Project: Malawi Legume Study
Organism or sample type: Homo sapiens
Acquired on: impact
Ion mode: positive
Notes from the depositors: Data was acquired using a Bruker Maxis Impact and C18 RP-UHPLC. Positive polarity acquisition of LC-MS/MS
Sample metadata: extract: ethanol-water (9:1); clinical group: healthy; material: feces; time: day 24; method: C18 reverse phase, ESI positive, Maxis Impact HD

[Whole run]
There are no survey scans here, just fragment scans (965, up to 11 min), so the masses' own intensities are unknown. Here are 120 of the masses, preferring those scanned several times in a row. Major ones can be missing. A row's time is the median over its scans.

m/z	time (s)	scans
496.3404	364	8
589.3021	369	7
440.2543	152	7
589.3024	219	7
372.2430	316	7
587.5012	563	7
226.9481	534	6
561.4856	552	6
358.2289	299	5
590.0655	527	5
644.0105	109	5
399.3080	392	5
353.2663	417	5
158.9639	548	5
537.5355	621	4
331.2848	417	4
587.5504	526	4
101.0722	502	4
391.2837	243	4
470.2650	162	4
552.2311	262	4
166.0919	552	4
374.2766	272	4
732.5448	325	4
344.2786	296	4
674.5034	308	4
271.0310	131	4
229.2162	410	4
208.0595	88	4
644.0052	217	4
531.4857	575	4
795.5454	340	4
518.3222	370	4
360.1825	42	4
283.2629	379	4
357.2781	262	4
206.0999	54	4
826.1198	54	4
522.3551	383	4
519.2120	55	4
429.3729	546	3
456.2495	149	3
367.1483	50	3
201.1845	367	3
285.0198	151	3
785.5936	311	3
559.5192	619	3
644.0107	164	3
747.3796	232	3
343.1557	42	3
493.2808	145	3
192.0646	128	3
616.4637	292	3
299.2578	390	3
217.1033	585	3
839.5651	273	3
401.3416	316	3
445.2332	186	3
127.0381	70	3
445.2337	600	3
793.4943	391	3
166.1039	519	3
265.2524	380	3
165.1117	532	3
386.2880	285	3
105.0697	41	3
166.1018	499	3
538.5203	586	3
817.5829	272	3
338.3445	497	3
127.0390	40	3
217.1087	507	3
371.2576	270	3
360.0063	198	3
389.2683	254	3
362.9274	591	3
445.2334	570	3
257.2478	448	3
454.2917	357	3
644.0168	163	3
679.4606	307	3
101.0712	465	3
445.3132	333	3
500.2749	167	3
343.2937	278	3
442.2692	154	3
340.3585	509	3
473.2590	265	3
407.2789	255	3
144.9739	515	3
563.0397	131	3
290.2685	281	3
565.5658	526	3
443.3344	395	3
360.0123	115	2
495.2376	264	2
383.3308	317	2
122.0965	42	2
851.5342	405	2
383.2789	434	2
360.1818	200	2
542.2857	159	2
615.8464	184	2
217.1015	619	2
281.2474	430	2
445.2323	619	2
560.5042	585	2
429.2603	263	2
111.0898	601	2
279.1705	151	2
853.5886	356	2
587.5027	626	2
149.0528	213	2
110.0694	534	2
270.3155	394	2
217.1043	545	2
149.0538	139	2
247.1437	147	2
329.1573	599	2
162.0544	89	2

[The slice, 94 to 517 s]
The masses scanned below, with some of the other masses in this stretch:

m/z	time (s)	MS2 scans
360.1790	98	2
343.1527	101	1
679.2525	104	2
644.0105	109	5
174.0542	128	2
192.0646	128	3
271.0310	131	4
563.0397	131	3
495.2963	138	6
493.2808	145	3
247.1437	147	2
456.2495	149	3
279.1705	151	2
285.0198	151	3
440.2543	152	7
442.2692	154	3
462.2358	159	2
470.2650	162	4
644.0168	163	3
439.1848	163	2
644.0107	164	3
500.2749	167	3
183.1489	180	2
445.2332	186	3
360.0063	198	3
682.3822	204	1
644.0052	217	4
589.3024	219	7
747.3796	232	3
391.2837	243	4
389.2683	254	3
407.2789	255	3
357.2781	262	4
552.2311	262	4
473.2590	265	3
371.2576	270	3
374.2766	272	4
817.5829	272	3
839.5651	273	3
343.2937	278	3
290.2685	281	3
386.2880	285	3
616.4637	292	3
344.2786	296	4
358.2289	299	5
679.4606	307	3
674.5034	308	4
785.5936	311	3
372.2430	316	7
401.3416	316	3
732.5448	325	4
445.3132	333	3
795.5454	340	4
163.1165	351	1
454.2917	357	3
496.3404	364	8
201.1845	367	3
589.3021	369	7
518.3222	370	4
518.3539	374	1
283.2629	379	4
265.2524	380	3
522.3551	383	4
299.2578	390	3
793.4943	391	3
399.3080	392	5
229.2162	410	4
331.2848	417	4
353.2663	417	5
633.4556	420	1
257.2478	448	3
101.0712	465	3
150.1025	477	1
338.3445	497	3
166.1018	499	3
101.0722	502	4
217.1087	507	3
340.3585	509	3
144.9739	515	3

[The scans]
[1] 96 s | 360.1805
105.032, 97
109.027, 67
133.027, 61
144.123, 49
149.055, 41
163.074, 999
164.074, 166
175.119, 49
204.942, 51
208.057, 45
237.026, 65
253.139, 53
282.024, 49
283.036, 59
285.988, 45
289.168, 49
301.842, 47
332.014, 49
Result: Ion formula probably C20H26NO5+.

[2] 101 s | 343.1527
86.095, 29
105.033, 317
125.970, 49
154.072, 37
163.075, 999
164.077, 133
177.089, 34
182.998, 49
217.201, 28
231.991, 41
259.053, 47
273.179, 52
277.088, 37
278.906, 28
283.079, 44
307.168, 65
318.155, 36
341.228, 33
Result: [M+H]+ of C20H22O5; probably Di(propylene glycol) dibenzoate, CC(COCC(C)OC(=O)c1ccccc1)OC(=O)c1ccccc1 or a near isomer. Likely class: Benzene and substituted derivatives. This scan alone may not settle the call.
Assigned peaks: m/z 105.033 C7H5O+ | m/z 163.075 C10H11O2+ (C10H12O3 lost)
Possible structures for C20H22O5 [M+H]+ (probability): Di(propylene glycol) dibenzoate, CC(COCC(C)OC(=O)c1ccccc1)OC(=O)c1ccccc1: 0.35 | 2-(2-benzoyloxypropoxy)propyl benzoate, CC(COC(=O)c1ccccc1)OCC(C)OC(=O)c1ccccc1: 0.08 | 3-(3-benzoyloxypropoxy)propyl benzoate, O=C(OCCCOCCCOC(=O)c1ccccc1)c1ccccc1: 0.07 | 2-(1-benzoyloxypropan-2-yloxy)propyl benzoate, CC(COC(=O)c1ccccc1)OC(C)COC(=O)c1ccccc1: 0.06 | none of these: 0.44

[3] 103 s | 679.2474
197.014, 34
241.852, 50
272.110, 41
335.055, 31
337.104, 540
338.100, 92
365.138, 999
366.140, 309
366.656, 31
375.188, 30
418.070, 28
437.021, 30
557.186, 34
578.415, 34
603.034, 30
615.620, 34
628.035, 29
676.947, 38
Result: Ion formula probably C35H35N8O5S+. This scan alone may not settle the call.
Possible structures for C35H34N8O5S [M+H]+ (probability): [C-]#[N+]C(=Cc1cc2c(s1)-c1ccc(N(C)CCOC(=O)NCc3ccc(COc4nc(N)nc5nc[nH]c45)cc3)cc1C2(C)C)C(=O)OC: 0.13 | COC(=O)C(C#N)=Cc1cc2c(s1)-c1ccc(N(C)CCOC(=O)NCc3ccc(COc4nc(N)nc5nc[nH]c45)cc3)cc1C2(C)C: 0.08 | none of these: 0.79

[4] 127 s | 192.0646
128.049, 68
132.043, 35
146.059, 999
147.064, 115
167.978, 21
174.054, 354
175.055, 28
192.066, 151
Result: Likely (2-oxo-2,3-dihydro-1H-indol-3-yl)acetic acid, O=C(O)CC1C(O)=Nc2ccccc21 (C10H9NO3, [M+H]+). Likely class: Indoles and derivatives.
Assigned peaks: m/z 128.049 C9H6N+ (CH2O2 + H2O lost) | m/z 146.059 C9H8NO+ (CH2O2 lost) | m/z 174.054 C10H8NO2+ (H2O lost) | m/z 192.066 C10H10NO3+ precursor
Possible structures for C10H9NO3 [M+H]+ (probability): (2-oxo-2,3-dihydro-1H-indol-3-yl)acetic acid, O=C(O)CC1C(O)=Nc2ccccc21: 0.78 | 4-hydroxy-1,2-dihydroquinoline-2-carboxylic acid, O=C(O)C1C=C(O)c2ccccc2N1: 0.03 | none of these: 0.19

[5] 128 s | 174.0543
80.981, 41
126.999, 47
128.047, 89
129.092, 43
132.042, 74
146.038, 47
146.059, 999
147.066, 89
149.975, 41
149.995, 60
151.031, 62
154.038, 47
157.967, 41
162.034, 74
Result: Comes out with scan 4, and the two masses fit one molecule, C10H9NO3, as [M+H]+ there and [M+H-H2O]+ here. That would make the ion C10H8NO2+.
Assigned peaks: m/z 146.059 C9H8NO+ (CO lost)
Possible structures (probability): (2-oxo-2,3-dihydro-1H-indol-3-yl)acetic acid, O=C(O)CC1C(O)=Nc2ccccc21 as [M+H-H2O]+: 0.21 | N-Phenylmaleimide, O=C1C=CC(=O)N1c1ccccc1 as [M+H]+: 0.03 | none of these: 0.76

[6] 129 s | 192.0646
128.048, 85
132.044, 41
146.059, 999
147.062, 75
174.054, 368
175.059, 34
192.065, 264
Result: Likely (2-oxo-2,3-dihydro-1H-indol-3-yl)acetic acid, O=C(O)CC1C(O)=Nc2ccccc21 (C10H9NO3, [M+H]+). Likely class: Indoles and derivatives.
Assigned peaks: m/z 128.048 C9H6N+ (CH2O2 + H2O lost) | m/z 132.044 C8H6NO+ (C2H4O2 lost) | m/z 146.059 C9H8NO+ (CH2O2 lost) | m/z 174.054 C10H8NO2+ (H2O lost) | m/z 192.065 C10H10NO3+ precursor
Possible structures for C10H9NO3 [M+H]+ (probability): (2-oxo-2,3-dihydro-1H-indol-3-yl)acetic acid, O=C(O)CC1C(O)=Nc2ccccc21: 0.78 | 4-hydroxy-1,2-dihydroquinoline-2-carboxylic acid, O=C(O)C1C=C(O)c2ccccc2N1: 0.03 | none of these: 0.19

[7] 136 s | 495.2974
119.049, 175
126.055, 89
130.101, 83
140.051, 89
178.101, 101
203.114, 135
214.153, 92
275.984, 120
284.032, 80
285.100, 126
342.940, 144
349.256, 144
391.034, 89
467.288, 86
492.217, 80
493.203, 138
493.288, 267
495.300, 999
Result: The ion is C28H39N4O4+. This scan alone may not settle the call.

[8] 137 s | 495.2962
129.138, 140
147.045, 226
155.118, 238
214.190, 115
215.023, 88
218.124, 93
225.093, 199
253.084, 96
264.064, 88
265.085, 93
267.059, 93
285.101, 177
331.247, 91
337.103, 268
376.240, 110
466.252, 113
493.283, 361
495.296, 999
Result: Ion C28H39N4O4+, likely [M+H]+ of C28H38N4O4; structure open. This scan alone may not settle the call.
Assigned peaks: m/z 129.138 C7H17N2+ | m/z 147.045 C9H7O2+ | m/z 155.118 C8H15N2O+ | m/z 214.190 C11H24N3O+ | m/z 264.064 C16H10NO3+ | m/z 265.085 C17H13O3+ | m/z 285.101 C16H15NO4+• | m/z 331.247 C19H31N4O+ (C9H8O3 lost) | m/z 337.103 C18H15N3O4+• | m/z 376.240 C24H30N3O+ (C4H9NO3 lost) | m/z 495.296 C28H39N4O4+ precursor

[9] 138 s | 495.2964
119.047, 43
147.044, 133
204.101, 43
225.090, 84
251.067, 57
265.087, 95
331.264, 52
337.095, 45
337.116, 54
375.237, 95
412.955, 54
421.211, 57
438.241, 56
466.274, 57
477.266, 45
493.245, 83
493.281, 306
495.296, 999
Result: The ion is C28H39N4O4+. This scan alone may not settle the call.

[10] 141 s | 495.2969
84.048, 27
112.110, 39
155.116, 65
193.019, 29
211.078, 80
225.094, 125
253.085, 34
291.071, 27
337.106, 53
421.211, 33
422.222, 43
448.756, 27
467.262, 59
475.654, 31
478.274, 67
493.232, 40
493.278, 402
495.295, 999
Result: Ion formula probably C28H39N4O4+. This scan alone may not settle the call.

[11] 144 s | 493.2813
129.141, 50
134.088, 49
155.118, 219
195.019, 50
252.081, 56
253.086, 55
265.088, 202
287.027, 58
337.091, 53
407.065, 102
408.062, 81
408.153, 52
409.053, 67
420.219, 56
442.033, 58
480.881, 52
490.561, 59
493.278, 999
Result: The ion is C28H37N4O4+. This scan alone may not settle the call.

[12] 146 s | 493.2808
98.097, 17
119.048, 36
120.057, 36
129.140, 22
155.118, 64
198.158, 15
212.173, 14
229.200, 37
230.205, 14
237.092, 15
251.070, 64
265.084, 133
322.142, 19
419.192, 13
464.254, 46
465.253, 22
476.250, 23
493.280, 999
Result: Ion C28H37N4O4+, likely [M+H]+ of C28H36N4O4; structure open.
Assigned peaks: m/z 98.097 C6H12N+ | m/z 120.057 C8H8O+• | m/z 155.118 C8H15N2O+ | m/z 237.092 C16H13O2+ | m/z 251.070 C16H11O3+ | m/z 464.254 C27H34N3O4+ (CH3N lost) | m/z 476.250 C28H34N3O4+ (NH3 lost) | m/z 493.280 C28H37N4O4+ precursor
Possible structures for C28H36N4O4 [M+H]+ (probability): O=C1C2c3cc(ccc3OC2c2ccc(O)cc2)C2CC(O)=NCCCN1CCCCNCCCN2: 0.27 | O=C1CC2NCCCNCCCCN(CCCN1)C(=O)C=Cc1ccc(O)c(c1)Oc1ccc2cc1: 0.15 | O=C1CC2NCCCNCCCCN(CCCN1)C(=O)C1c3c(cccc32)OC1c1ccc(O)cc1: 0.14 | none of these: 0.44

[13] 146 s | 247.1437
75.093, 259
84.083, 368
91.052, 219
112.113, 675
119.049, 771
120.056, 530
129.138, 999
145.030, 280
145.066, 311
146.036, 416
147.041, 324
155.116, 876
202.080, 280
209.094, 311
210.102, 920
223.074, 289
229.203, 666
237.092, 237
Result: Unknown.

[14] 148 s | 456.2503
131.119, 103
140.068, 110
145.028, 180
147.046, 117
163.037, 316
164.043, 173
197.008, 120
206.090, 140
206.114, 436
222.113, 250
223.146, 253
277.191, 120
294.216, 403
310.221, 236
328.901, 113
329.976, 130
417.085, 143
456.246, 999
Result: Ion C25H34N3O5+, likely [M+H]+ of C25H33N3O5; structure open. This scan alone may not settle the call.
Assigned peaks: m/z 145.028 C9H5O2+ | m/z 163.037 C7H5N3O2+• | m/z 206.114 C7H16N3O4+ | m/z 222.113 C12H16NO3+ | m/z 277.191 C16H25N2O2+ (C9H9NO3 lost) | m/z 294.216 C16H28N3O2+ (C9H6O3 lost) | m/z 456.246 C25H34N3O5+ precursor

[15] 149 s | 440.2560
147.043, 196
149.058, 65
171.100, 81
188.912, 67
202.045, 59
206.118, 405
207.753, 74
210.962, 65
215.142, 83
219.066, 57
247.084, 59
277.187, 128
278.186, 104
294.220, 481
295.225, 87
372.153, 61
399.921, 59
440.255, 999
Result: Ion C25H34N3O4+, likely [M+H]+ of C25H33N3O4; structure open.
Assigned peaks: m/z 147.043 C9H7O2+ | m/z 149.058 C7H7N3O+• | m/z 206.118 C12H16NO2+ | m/z 215.142 C15H19O+ | m/z 219.066 C12H11O4+ | m/z 247.084 C13H13NO4+• | m/z 278.186 C15H24N3O2+ (C10H10O2 lost) | m/z 294.220 C21H28N+ (C4H6N2O4 lost) | m/z 440.255 C25H34N3O4+ precursor
Possible structures for C25H33N3O4 [M+H]+ (probability): O=C(C=Cc1ccc(O)cc1)NCCCCNCCCNC(=O)CCc1ccc(O)cc1 (in silico): 0.18 | none of these: 0.82

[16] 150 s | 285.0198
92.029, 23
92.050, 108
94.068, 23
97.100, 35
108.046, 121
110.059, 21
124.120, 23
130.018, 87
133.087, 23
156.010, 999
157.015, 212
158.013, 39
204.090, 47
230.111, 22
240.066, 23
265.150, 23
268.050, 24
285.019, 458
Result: Likely Sulfachloropyridazine, Nc1ccc(S(=O)(=O)Nc2ccc(Cl)nn2)cc1 (C10H9ClN4O2S, [M+H]+). Likely class: Benzene and substituted derivatives.
Assigned peaks: m/z 92.050 C6H6N+ (C4H4ClN3O2S lost) | m/z 156.010 C6H6NO2S+ (C4H4ClN3 lost) | m/z 285.019 C10H10ClN4O2S+ precursor
Possible structures for C10H9ClN4O2S [M+H]+ (probability): Sulfachloropyridazine, Nc1ccc(S(=O)(=O)Nc2ccc(Cl)nn2)cc1: 0.88 | Sulfaclozine, Nc1ccc(S(=O)(=O)Nc2cncc(Cl)n2)cc1: 0.04 | none of these: 0.08

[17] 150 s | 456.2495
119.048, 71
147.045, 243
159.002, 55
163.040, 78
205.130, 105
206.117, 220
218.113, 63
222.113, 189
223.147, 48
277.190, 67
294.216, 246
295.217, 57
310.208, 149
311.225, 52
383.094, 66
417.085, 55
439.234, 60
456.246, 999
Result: Ion C25H34N3O5+, likely [M+H]+ of C25H33N3O5; structure open.
Assigned peaks: m/z 119.048 C8H7O+ | m/z 206.117 C12H16NO2+ | m/z 218.113 C8H16N3O4+ | m/z 222.113 C12H16NO3+ | m/z 223.147 C17H19+ | m/z 277.190 C16H25N2O2+ (C9H9NO3 lost) | m/z 294.216 C16H28N3O2+ (C9H6O3 lost) | m/z 311.225 C21H29NO+• | m/z 456.246 C25H34N3O5+ precursor

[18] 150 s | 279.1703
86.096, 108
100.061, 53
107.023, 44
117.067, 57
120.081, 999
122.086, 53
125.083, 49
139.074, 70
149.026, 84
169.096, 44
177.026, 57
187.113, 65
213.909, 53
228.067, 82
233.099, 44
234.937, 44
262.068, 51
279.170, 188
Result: Ion C15H23N2O3+, likely [M+H]+ of C15H22N2O3; structure open. Likely class: Carboxylic acids and derivatives.
Assigned peaks: m/z 86.096 C5H12N+ (C10H11NO3 lost) | m/z 107.023 C5H3N2O+ (C10H20O2 lost) | m/z 120.081 C8H10N+ (C7H13NO3 lost) | m/z 139.074 C8H11O2+ (C7H12N2O lost) | m/z 169.096 C8H13N2O2+ (C7H10O lost) | m/z 279.170 C15H23N2O3+ precursor

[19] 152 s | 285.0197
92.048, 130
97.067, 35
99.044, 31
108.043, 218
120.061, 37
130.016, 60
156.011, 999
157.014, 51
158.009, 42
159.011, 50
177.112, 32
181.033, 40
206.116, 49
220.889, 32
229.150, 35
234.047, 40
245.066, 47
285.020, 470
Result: Tentatively Sulfachloropyridazine, Nc1ccc(S(=O)(=O)Nc2ccc(Cl)nn2)cc1 (C10H9ClN4O2S, [M+H]+). Likely class: Benzene and substituted derivatives. This scan alone may not settle the call.
Assigned peaks: m/z 108.043 C6H6NO+ (C4H4ClN3OS lost) | m/z 130.016 C4H5ClN3+ (C6H5NO2S lost) | m/z 156.011 C6H6NO2S+ (C4H4ClN3 lost) | m/z 285.020 C10H10ClN4O2S+ precursor
Possible structures for C10H9ClN4O2S [M+H]+ (probability): Sulfachloropyridazine, Nc1ccc(S(=O)(=O)Nc2ccc(Cl)nn2)cc1: 0.52 | Sulfaclozine, Nc1ccc(S(=O)(=O)Nc2cncc(Cl)n2)cc1: 0.34 | sulfachlorpyrazine, Nc1ccc(S(=O)(=O)Nc2cnc(Cl)cn2)cc1: 0.03 | none of these: 0.11

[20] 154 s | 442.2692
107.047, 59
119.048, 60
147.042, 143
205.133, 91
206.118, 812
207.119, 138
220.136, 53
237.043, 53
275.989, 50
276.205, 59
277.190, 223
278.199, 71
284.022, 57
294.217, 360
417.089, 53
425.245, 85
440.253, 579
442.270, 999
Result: Ion formula probably C25H36N3O4+. This scan alone may not settle the call.
Assigned peaks: m/z 147.042 C7H5N3O+• | m/z 205.133 C12H17N2O+ | m/z 206.118 C12H16NO2+ | m/z 276.205 C16H26N3O+ (C9H10O3 lost) | m/z 277.190 C16H25N2O2+ (C9H11NO2 lost) | m/z 294.217 C16H28N3O2+ (C9H8O2 lost) | m/z 425.245 C25H33N2O4+ (NH3 lost) | m/z 442.270 C25H36N3O4+ precursor

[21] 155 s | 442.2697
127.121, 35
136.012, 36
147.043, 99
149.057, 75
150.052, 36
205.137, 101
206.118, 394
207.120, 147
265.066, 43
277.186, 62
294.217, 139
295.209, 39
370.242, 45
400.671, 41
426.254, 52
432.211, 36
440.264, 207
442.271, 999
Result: Ion formula probably C25H36N3O4+. This scan alone may not settle the call.
Assigned peaks: m/z 206.118 C12H16NO2+ | m/z 294.217 C16H28N3O2+ (C9H8O2 lost) | m/z 442.271 C25H36N3O4+ precursor

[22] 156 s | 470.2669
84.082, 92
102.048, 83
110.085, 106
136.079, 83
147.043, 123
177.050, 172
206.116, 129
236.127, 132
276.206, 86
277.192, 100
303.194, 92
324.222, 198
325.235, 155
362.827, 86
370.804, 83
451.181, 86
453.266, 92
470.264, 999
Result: Ion C26H36N3O5+, likely [M+H]+ of C26H35N3O5; structure open. This scan alone may not settle the call.
Assigned peaks: m/z 84.082 C5H10N+ | m/z 147.043 C7H5N3O+• | m/z 177.050 C5H9N2O5+ | m/z 206.116 C12H16NO2+ | m/z 236.127 C13H18NO3+ | m/z 276.206 C16H26N3O+ (C10H10O4 lost) | m/z 277.192 C16H25N2O2+ (C10H11NO3 lost) | m/z 303.194 C19H27O3+ (C7H9N3O2 lost) | m/z 470.264 C26H36N3O5+ precursor

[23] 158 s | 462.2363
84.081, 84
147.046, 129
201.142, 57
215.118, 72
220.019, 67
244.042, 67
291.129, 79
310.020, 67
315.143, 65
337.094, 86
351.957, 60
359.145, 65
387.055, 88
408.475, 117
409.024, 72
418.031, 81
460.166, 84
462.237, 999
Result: Ion formula probably C25H33N3NaO4+. This ion alone may not settle the call.

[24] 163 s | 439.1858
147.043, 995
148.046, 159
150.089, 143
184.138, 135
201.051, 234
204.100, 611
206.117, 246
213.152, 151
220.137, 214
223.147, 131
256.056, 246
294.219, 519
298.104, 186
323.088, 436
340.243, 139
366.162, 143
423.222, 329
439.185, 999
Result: Ion formula probably C24H27N2O6+. This scan alone may not settle the call.

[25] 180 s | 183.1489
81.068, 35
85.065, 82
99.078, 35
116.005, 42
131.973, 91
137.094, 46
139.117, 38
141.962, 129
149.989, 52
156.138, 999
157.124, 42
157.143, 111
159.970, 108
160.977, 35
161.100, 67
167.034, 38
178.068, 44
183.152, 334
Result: Ion C10H19N2O+, likely [M+H]+ of C10H18N2O; structure open.
Assigned peaks: m/z 85.065 C5H9O+ (C5H10N2 lost) | m/z 156.138 C9H18NO+ (HCN lost)

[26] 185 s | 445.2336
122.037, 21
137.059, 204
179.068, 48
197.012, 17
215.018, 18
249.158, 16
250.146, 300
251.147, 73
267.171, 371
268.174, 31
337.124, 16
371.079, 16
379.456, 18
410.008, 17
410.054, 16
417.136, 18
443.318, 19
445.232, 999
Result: Tentatively JBIR-94, COc1cc(CCC(=O)NCCCCNC(=O)CCc2ccc(O)c(OC)c2)ccc1O (C24H32N2O6, [M+H]+). Likely class: Phenols.
Assigned peaks: m/z 137.059 C8H9O2+ | m/z 249.158 C14H21N2O2+ (C10H12O4 lost) | m/z 250.146 C17H18N2+• | m/z 267.171 C14H23N2O3+ (C10H10O3 lost) | m/z 445.232 C24H33N2O6+ precursor
Possible structures for C24H32N2O6 [M+H]+ (probability): JBIR-94, COc1cc(CCC(=O)NCCCCNC(=O)CCc2ccc(O)c(OC)c2)ccc1O: 0.51 | none of these: 0.49

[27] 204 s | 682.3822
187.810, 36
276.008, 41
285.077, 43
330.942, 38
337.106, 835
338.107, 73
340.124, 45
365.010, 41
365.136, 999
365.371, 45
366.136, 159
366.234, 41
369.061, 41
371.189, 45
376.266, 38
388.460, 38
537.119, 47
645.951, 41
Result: Tentative formulas, best first: C32H60NO12S+, score 0.13.

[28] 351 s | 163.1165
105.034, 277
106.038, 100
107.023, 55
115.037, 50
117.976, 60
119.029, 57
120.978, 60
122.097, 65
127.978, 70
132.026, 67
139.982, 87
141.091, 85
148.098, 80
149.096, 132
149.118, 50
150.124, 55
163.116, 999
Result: Not annotated.

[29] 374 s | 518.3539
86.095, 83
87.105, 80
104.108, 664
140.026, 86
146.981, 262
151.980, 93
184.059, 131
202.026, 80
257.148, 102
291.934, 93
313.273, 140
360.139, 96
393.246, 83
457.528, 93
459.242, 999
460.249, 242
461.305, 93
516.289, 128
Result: Low-mass fragments fit 104.108 C5H14NO+, 86.095 C5H12N+. Often a marker: 104.108 (choline); isomers are possible.

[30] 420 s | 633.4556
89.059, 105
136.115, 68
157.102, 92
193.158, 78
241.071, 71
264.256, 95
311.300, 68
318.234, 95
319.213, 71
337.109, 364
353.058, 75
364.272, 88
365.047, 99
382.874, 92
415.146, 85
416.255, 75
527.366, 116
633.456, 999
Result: Low-mass fragments fit 157.102 C12H13+, 89.059 C4H9O2+. Often a marker: 89.059 (polyethylene glycol unit); isomers are possible.

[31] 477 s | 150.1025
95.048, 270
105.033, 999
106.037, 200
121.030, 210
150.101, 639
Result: Ion C8H12N3+, likely [M+H]+ of C8H11N3; structure open.

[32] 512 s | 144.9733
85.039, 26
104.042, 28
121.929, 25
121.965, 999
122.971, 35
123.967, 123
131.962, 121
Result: Reads as inorganic or metal-containing ion. This scan alone may not settle the call.

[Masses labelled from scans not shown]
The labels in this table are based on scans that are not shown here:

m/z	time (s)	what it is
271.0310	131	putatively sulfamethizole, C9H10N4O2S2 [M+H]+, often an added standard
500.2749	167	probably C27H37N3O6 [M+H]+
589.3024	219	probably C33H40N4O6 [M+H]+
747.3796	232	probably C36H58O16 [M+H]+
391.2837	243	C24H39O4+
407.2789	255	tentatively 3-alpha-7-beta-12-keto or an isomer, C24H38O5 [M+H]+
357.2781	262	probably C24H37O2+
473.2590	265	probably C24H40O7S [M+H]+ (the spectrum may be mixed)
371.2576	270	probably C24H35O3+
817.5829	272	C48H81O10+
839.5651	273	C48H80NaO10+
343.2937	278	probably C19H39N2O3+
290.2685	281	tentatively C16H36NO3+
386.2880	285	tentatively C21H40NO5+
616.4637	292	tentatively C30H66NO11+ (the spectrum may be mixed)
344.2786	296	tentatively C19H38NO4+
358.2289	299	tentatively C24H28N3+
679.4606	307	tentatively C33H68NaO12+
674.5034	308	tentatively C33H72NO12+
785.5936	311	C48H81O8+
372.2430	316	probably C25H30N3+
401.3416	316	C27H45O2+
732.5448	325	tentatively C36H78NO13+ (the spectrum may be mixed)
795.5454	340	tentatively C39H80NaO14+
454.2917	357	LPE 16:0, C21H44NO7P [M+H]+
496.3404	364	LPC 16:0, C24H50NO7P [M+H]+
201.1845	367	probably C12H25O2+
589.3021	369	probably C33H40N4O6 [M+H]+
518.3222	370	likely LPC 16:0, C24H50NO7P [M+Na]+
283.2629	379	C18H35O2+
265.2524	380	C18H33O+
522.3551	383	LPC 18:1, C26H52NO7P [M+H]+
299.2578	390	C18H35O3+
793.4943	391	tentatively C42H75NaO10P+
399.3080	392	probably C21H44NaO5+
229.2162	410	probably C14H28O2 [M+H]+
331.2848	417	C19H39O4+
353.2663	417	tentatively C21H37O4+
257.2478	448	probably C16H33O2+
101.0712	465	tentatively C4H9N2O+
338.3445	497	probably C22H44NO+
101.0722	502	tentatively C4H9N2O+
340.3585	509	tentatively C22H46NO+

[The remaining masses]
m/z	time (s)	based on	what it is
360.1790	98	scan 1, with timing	probably [M+NH4]+ of the molecule that gives 343.1527 (likely Di(propylene glycol) dibenzoate or an isomer), usually a lab contaminant
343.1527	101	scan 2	likely Di(propylene glycol) dibenzoate or an isomer, C20H22O5 [M+H]+, usually a lab contaminant
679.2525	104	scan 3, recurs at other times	tentatively C35H35N8O5S+ (perhaps background, or a peak's tail)
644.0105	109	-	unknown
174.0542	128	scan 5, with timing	probably [M+H-H2O]+ of the molecule that gives 192.0646 (likely (2-oxo-2,3-dihydro-1H-indol-3-yl)acetic acid)
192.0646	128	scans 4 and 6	likely (2-oxo-2,3-dihydro-1H-indol-3-yl)acetic acid, C10H9NO3 [M+H]+
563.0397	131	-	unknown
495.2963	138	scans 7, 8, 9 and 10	probably C28H38N4O4 [M+H]+
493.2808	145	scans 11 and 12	probably C28H36N4O4 [M+H]+
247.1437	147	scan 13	unknown
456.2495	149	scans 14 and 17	probably C25H33N3O5 [M+H]+
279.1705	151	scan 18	probably C15H22N2O3 [M+H]+
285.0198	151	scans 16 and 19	likely Sulfachloropyridazine, C10H9ClN4O2S [M+H]+, often an added standard
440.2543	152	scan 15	probably C25H33N3O4 [M+H]+
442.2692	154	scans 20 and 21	tentatively C25H36N3O4+
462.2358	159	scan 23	tentatively C25H33N3NaO4+
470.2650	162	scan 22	probably C26H35N3O5 [M+H]+
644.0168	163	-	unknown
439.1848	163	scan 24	tentatively C24H27N2O6+
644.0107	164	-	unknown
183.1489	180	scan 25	probably C10H18N2O [M+H]+
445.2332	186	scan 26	tentatively JBIR-94, C24H32N2O6 [M+H]+
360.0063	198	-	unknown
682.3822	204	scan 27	unknown
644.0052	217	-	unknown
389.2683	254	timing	probably [M+H-H2O]+ of the molecule that gives 407.2789 (tentatively 3-alpha-7-beta-12-keto or an isomer)
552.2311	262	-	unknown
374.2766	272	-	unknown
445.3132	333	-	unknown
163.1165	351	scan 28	unknown
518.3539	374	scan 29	unknown
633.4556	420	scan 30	unknown
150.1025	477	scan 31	probably C8H11N3 [M+H]+
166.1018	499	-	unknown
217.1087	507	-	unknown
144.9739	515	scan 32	probably an inorganic or metal-containing ion

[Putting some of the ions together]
- At 101 s, 2 masses probably come from one molecule, likely Di(propylene glycol) dibenzoate or an isomer (C20H22O5), usually a lab contaminant: 343.1527 [M+H]+ and 360.1790 [M+NH4]+.
- At 128 s, 2 masses probably come from one molecule, likely (2-oxo-2,3-dihydro-1H-indol-3-yl)acetic acid (C10H9NO3): 192.0646 [M+H]+ and 174.0542 [M+H-H2O]+.
- At 255 s, 2 masses probably come from one molecule, tentatively 3-alpha-7-beta-12-keto or an isomer (C24H38O5): 407.2789 [M+H]+ and 389.2683 [M+H-H2O]+.